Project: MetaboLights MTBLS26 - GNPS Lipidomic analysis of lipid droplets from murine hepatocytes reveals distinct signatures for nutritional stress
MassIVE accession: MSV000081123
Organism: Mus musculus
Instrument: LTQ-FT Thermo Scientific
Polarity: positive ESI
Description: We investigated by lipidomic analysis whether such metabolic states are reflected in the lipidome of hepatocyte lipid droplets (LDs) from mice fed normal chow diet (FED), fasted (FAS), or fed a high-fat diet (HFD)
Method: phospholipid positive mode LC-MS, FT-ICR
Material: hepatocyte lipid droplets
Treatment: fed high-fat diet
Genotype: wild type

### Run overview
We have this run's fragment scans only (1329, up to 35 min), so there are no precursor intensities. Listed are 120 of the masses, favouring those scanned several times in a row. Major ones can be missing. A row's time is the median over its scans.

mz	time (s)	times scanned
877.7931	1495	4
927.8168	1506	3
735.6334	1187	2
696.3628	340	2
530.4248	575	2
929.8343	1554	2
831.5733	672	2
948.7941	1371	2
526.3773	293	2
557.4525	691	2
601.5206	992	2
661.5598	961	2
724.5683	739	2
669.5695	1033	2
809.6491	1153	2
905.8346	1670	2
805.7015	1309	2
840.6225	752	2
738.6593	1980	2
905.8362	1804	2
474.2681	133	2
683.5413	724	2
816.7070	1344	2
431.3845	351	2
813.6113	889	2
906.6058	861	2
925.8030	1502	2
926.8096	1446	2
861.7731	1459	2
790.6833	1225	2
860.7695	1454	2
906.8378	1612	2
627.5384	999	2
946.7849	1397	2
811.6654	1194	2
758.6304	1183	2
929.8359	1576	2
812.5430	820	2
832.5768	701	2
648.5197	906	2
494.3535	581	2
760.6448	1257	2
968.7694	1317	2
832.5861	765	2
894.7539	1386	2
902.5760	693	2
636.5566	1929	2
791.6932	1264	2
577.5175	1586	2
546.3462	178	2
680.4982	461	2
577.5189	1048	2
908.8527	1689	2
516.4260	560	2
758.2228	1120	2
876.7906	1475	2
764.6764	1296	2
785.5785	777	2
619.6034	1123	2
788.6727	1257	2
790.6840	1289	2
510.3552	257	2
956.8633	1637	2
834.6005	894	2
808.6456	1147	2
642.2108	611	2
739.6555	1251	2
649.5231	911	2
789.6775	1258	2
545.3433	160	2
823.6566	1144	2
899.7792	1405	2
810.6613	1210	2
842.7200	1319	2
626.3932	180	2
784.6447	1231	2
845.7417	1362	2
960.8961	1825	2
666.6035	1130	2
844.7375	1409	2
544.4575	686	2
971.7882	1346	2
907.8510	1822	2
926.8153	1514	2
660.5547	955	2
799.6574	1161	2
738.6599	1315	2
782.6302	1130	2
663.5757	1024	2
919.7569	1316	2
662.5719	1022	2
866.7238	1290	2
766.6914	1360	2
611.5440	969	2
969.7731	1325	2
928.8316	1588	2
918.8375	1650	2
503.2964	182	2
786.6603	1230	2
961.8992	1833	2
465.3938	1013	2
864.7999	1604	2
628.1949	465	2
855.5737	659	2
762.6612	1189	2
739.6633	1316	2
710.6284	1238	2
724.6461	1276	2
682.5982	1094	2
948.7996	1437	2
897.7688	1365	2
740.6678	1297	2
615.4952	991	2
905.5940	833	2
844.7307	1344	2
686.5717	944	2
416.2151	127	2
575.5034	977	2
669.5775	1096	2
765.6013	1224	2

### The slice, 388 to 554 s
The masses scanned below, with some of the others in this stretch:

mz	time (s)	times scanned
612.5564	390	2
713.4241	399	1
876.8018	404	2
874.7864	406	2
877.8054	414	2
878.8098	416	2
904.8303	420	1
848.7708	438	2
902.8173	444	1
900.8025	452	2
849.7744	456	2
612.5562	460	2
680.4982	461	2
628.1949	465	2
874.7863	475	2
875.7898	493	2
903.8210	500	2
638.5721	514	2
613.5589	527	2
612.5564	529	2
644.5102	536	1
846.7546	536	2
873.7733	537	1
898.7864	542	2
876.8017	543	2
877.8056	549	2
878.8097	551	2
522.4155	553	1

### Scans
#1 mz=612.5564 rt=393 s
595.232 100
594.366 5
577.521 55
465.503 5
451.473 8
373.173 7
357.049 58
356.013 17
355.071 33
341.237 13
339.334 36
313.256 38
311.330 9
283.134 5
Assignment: Tentative composition C37H74NO5+. Some main peaks are unassigned, so the spectrum may be mixed.

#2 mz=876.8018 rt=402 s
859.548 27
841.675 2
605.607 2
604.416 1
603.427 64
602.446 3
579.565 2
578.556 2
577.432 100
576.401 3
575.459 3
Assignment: Tentative composition C55H106NO6+. This scan alone may not settle the call. Some main peaks are unassigned, so the spectrum may be mixed.

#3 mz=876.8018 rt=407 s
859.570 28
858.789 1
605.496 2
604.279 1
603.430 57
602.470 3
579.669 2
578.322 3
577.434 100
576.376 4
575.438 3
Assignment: Tentative composition C55H106NO6+. This scan alone may not settle the call. Some main peaks are unassigned, so the spectrum may be mixed.

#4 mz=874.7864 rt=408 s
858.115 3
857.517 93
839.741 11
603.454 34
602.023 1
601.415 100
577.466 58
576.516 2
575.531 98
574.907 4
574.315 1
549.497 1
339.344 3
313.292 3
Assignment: Tentative composition C55H104NO6+. This scan alone may not settle the call. Some main peaks are unassigned, so the spectrum may be mixed.

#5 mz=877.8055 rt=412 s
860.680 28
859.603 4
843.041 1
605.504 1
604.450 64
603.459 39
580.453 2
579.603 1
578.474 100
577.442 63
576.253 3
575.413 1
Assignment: Tentative composition C55H106NO6+. The selected precursor is its M+1 isotope peak.

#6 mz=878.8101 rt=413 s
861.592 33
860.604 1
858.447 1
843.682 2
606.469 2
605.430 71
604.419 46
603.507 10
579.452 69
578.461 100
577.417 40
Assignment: Tentative composition C55H108NO6+. This scan alone may not settle the call. Some main peaks are unassigned, so the spectrum may be mixed.

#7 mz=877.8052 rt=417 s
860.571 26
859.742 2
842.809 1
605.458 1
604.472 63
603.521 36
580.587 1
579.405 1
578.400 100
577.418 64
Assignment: Tentative composition C55H106NO6+. The selected precursor is its M+1 isotope peak.

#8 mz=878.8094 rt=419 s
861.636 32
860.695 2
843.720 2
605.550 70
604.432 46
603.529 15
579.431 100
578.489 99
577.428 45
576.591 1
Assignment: Tentative composition C55H108NO6+. This scan alone may not settle the call. Some main peaks are unassigned, so the spectrum may be mixed.

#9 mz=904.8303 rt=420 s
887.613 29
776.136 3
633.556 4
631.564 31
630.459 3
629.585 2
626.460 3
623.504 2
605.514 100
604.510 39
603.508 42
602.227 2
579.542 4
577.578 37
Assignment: The ion is C57H110NO6+.
Annotated peaks: 631.564 C41H75O4+ | 605.514 C38H69O5+

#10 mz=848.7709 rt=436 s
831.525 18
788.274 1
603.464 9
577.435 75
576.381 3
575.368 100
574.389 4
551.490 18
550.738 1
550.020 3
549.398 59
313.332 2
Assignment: Tentative composition C53H102NO6+. This scan alone may not settle the call. Some main peaks are unassigned, so the spectrum may be mixed.

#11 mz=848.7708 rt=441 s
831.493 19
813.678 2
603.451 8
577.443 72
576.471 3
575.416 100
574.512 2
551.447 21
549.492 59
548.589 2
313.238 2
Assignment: Tentative composition C53H102NO6+. Some main peaks are unassigned, so the spectrum may be mixed.

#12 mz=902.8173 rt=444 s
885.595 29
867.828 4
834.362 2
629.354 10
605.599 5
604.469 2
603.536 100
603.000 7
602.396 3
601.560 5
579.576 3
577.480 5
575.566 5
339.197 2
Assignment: Tentative composition C57H108NO6+.
Annotated peaks: 603.536 C39H71O4+ | 601.560 C40H73O3+ | 577.480 C36H65O5+

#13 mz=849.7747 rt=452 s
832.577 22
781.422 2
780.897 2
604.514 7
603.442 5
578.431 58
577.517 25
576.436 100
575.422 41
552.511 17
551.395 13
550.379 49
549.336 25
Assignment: Tentative composition C53H102NO6+. The selected precursor is its M+1 isotope peak.

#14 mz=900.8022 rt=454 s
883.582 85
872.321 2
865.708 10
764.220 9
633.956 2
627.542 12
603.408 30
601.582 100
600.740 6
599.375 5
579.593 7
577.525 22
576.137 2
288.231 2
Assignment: C57H106NO6+; most likely C57H102O6 as [M+NH4]+. No structure assigned.

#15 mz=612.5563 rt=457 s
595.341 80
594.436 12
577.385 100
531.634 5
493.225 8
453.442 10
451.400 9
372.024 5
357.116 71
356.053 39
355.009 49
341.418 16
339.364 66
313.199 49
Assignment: Tentative composition C37H74NO5+. This scan alone may not settle the call. Some main peaks are unassigned, so the spectrum may be mixed.

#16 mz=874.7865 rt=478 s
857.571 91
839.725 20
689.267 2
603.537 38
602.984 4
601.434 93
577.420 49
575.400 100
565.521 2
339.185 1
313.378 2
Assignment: Tentative composition C55H104NO6+. Some main peaks are unassigned, so the spectrum may be mixed.

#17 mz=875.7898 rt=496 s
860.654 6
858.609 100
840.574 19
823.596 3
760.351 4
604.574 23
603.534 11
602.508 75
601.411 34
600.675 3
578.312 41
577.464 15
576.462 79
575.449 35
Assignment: Tentative composition C55H104NO6+. The selected precursor is its M+1 isotope peak.

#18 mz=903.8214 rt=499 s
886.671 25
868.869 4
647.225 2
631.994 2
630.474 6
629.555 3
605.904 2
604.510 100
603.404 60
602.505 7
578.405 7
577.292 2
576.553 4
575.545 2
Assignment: Tentative composition C57H108NO6+.

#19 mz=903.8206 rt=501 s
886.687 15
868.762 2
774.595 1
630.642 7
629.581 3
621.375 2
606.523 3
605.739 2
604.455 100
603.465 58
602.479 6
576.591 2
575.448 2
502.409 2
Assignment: Tentative composition C57H108NO6+. The selected precursor is its M+1 isotope peak.

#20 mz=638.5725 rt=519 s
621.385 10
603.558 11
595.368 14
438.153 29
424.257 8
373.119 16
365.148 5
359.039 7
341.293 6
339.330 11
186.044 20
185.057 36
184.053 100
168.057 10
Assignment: Tentative composition C39H76NO5+. This scan alone may not settle the call. Some main peaks are unassigned, so the spectrum may be mixed.

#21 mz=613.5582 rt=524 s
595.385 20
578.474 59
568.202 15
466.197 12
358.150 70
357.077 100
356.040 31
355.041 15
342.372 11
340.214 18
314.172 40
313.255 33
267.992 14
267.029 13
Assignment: Tentative composition C37H74NO5+. The selected precursor is its M+1 isotope peak.

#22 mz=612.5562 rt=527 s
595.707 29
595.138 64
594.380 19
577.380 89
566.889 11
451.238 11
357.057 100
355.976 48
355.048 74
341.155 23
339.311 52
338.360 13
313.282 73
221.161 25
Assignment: Tentative composition C37H74NO5+. Some main peaks are unassigned, so the spectrum may be mixed.

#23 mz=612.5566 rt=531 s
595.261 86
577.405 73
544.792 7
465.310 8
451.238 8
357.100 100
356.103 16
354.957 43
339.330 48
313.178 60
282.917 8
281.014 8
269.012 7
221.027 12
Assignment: Tentative composition C37H74NO5+. This scan alone may not settle the call. Some main peaks are unassigned, so the spectrum may be mixed.

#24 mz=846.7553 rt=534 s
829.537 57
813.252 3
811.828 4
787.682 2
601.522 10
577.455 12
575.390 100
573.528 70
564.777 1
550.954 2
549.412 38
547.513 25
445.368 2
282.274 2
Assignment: Tentative composition C53H100NO6+. Some main peaks are unassigned, so the spectrum may be mixed.

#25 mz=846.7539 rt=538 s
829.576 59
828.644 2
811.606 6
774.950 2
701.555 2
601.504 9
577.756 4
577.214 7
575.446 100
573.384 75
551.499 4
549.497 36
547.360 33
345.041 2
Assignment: Tentative composition C53H100NO6+. Some main peaks are unassigned, so the spectrum may be mixed.

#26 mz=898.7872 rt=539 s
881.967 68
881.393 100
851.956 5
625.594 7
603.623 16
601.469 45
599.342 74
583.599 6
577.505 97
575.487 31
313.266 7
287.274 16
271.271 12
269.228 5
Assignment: Tentative composition C57H104NO6+. Some main peaks are unassigned, so the spectrum may be mixed.

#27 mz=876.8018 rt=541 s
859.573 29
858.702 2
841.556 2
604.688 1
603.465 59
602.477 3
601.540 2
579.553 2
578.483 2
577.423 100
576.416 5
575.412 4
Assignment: Tentative composition C55H106NO6+. Some main peaks are unassigned, so the spectrum may be mixed.

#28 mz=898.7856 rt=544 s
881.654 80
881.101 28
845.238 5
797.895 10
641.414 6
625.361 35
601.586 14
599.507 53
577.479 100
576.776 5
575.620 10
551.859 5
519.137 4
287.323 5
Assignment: C57H104NO6+; most likely C57H100O6 as [M+NH4]+. No structure assigned.
Annotated peaks: 601.586 C41H77O2+ | 599.507 C39H67O4+ | 577.479 C36H65O5+

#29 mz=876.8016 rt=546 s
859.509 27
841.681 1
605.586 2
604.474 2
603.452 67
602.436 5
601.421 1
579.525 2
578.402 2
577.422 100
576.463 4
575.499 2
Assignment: Tentative composition C55H106NO6+. This scan alone may not settle the call. Some main peaks are unassigned, so the spectrum may be mixed.

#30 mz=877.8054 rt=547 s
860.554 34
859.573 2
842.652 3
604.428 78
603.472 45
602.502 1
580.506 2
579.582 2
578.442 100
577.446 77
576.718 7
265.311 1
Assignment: Tentative composition C55H106NO6+. The selected precursor is its M+1 isotope peak.

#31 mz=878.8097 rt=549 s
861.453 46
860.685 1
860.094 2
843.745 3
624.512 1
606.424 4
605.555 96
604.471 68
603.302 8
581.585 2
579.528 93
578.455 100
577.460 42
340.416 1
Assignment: Tentative composition C55H108NO6+. Some main peaks are unassigned, so the spectrum may be mixed.

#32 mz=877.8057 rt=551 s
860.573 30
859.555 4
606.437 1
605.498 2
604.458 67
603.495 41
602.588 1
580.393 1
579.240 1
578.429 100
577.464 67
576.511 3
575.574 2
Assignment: Tentative composition C55H106NO6+. The selected precursor is its M+1 isotope peak.

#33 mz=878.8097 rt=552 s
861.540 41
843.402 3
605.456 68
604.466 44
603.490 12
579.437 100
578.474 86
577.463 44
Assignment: Tentative composition C55H108NO6+. This scan alone may not settle the call. Some main peaks are unassigned, so the spectrum may be mixed.

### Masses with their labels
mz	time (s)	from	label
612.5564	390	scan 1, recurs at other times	tentatively C37H74NO5+ (the spectrum may be mixed) (perhaps background, or a peak's tail)
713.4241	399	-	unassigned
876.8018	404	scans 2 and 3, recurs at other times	tentatively C55H106NO6+ (the spectrum may be mixed) (perhaps background, or a peak's tail)
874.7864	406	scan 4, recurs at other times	tentatively C55H104NO6+ (the spectrum may be mixed) (perhaps background, or a peak's tail)
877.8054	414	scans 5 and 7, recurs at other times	perhaps an isotope peak of C55H106NO6+ (perhaps background, or a peak's tail)
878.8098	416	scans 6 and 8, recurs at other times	tentatively C55H108NO6+ (the spectrum may be mixed) (perhaps background, or a peak's tail)
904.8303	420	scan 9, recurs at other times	C57H110NO6+ (perhaps background, or a peak's tail)
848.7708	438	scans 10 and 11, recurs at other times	tentatively C53H102NO6+ (the spectrum may be mixed) (perhaps background, or a peak's tail)
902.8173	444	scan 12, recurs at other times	tentatively C57H108NO6+ (perhaps background, or a peak's tail)
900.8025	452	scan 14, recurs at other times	probably C57H102O6 [M+NH4]+ (perhaps background, or a peak's tail)
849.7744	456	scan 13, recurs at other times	perhaps an isotope peak of C53H102NO6+ (perhaps background, or a peak's tail)
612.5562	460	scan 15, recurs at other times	tentatively C37H74NO5+ (the spectrum may be mixed) (perhaps background, or a peak's tail)
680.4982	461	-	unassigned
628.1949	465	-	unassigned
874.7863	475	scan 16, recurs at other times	tentatively C55H104NO6+ (the spectrum may be mixed) (perhaps background, or a peak's tail)
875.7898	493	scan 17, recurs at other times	perhaps an isotope peak of C55H104NO6+ (perhaps background, or a peak's tail)
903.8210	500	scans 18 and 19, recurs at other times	perhaps an isotope peak of C57H108NO6+ (perhaps background, or a peak's tail)
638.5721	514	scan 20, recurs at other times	tentatively C39H76NO5+ (the spectrum may be mixed) (perhaps background, or a peak's tail)
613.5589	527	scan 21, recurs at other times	perhaps an isotope peak of C37H74NO5+ (perhaps background, or a peak's tail)
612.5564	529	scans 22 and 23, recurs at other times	tentatively C37H74NO5+ (the spectrum may be mixed) (perhaps background, or a peak's tail)
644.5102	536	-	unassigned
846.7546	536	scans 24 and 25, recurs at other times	tentatively C53H100NO6+ (the spectrum may be mixed) (perhaps background, or a peak's tail)
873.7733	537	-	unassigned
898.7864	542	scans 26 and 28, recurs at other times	probably C57H100O6 [M+NH4]+ (perhaps background, or a peak's tail)
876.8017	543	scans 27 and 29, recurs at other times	tentatively C55H106NO6+ (the spectrum may be mixed) (perhaps background, or a peak's tail)
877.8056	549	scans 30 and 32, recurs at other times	perhaps an isotope peak of C55H106NO6+ (perhaps background, or a peak's tail)
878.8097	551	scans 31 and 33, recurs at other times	tentatively C55H108NO6+ (the spectrum may be mixed) (perhaps background, or a peak's tail)
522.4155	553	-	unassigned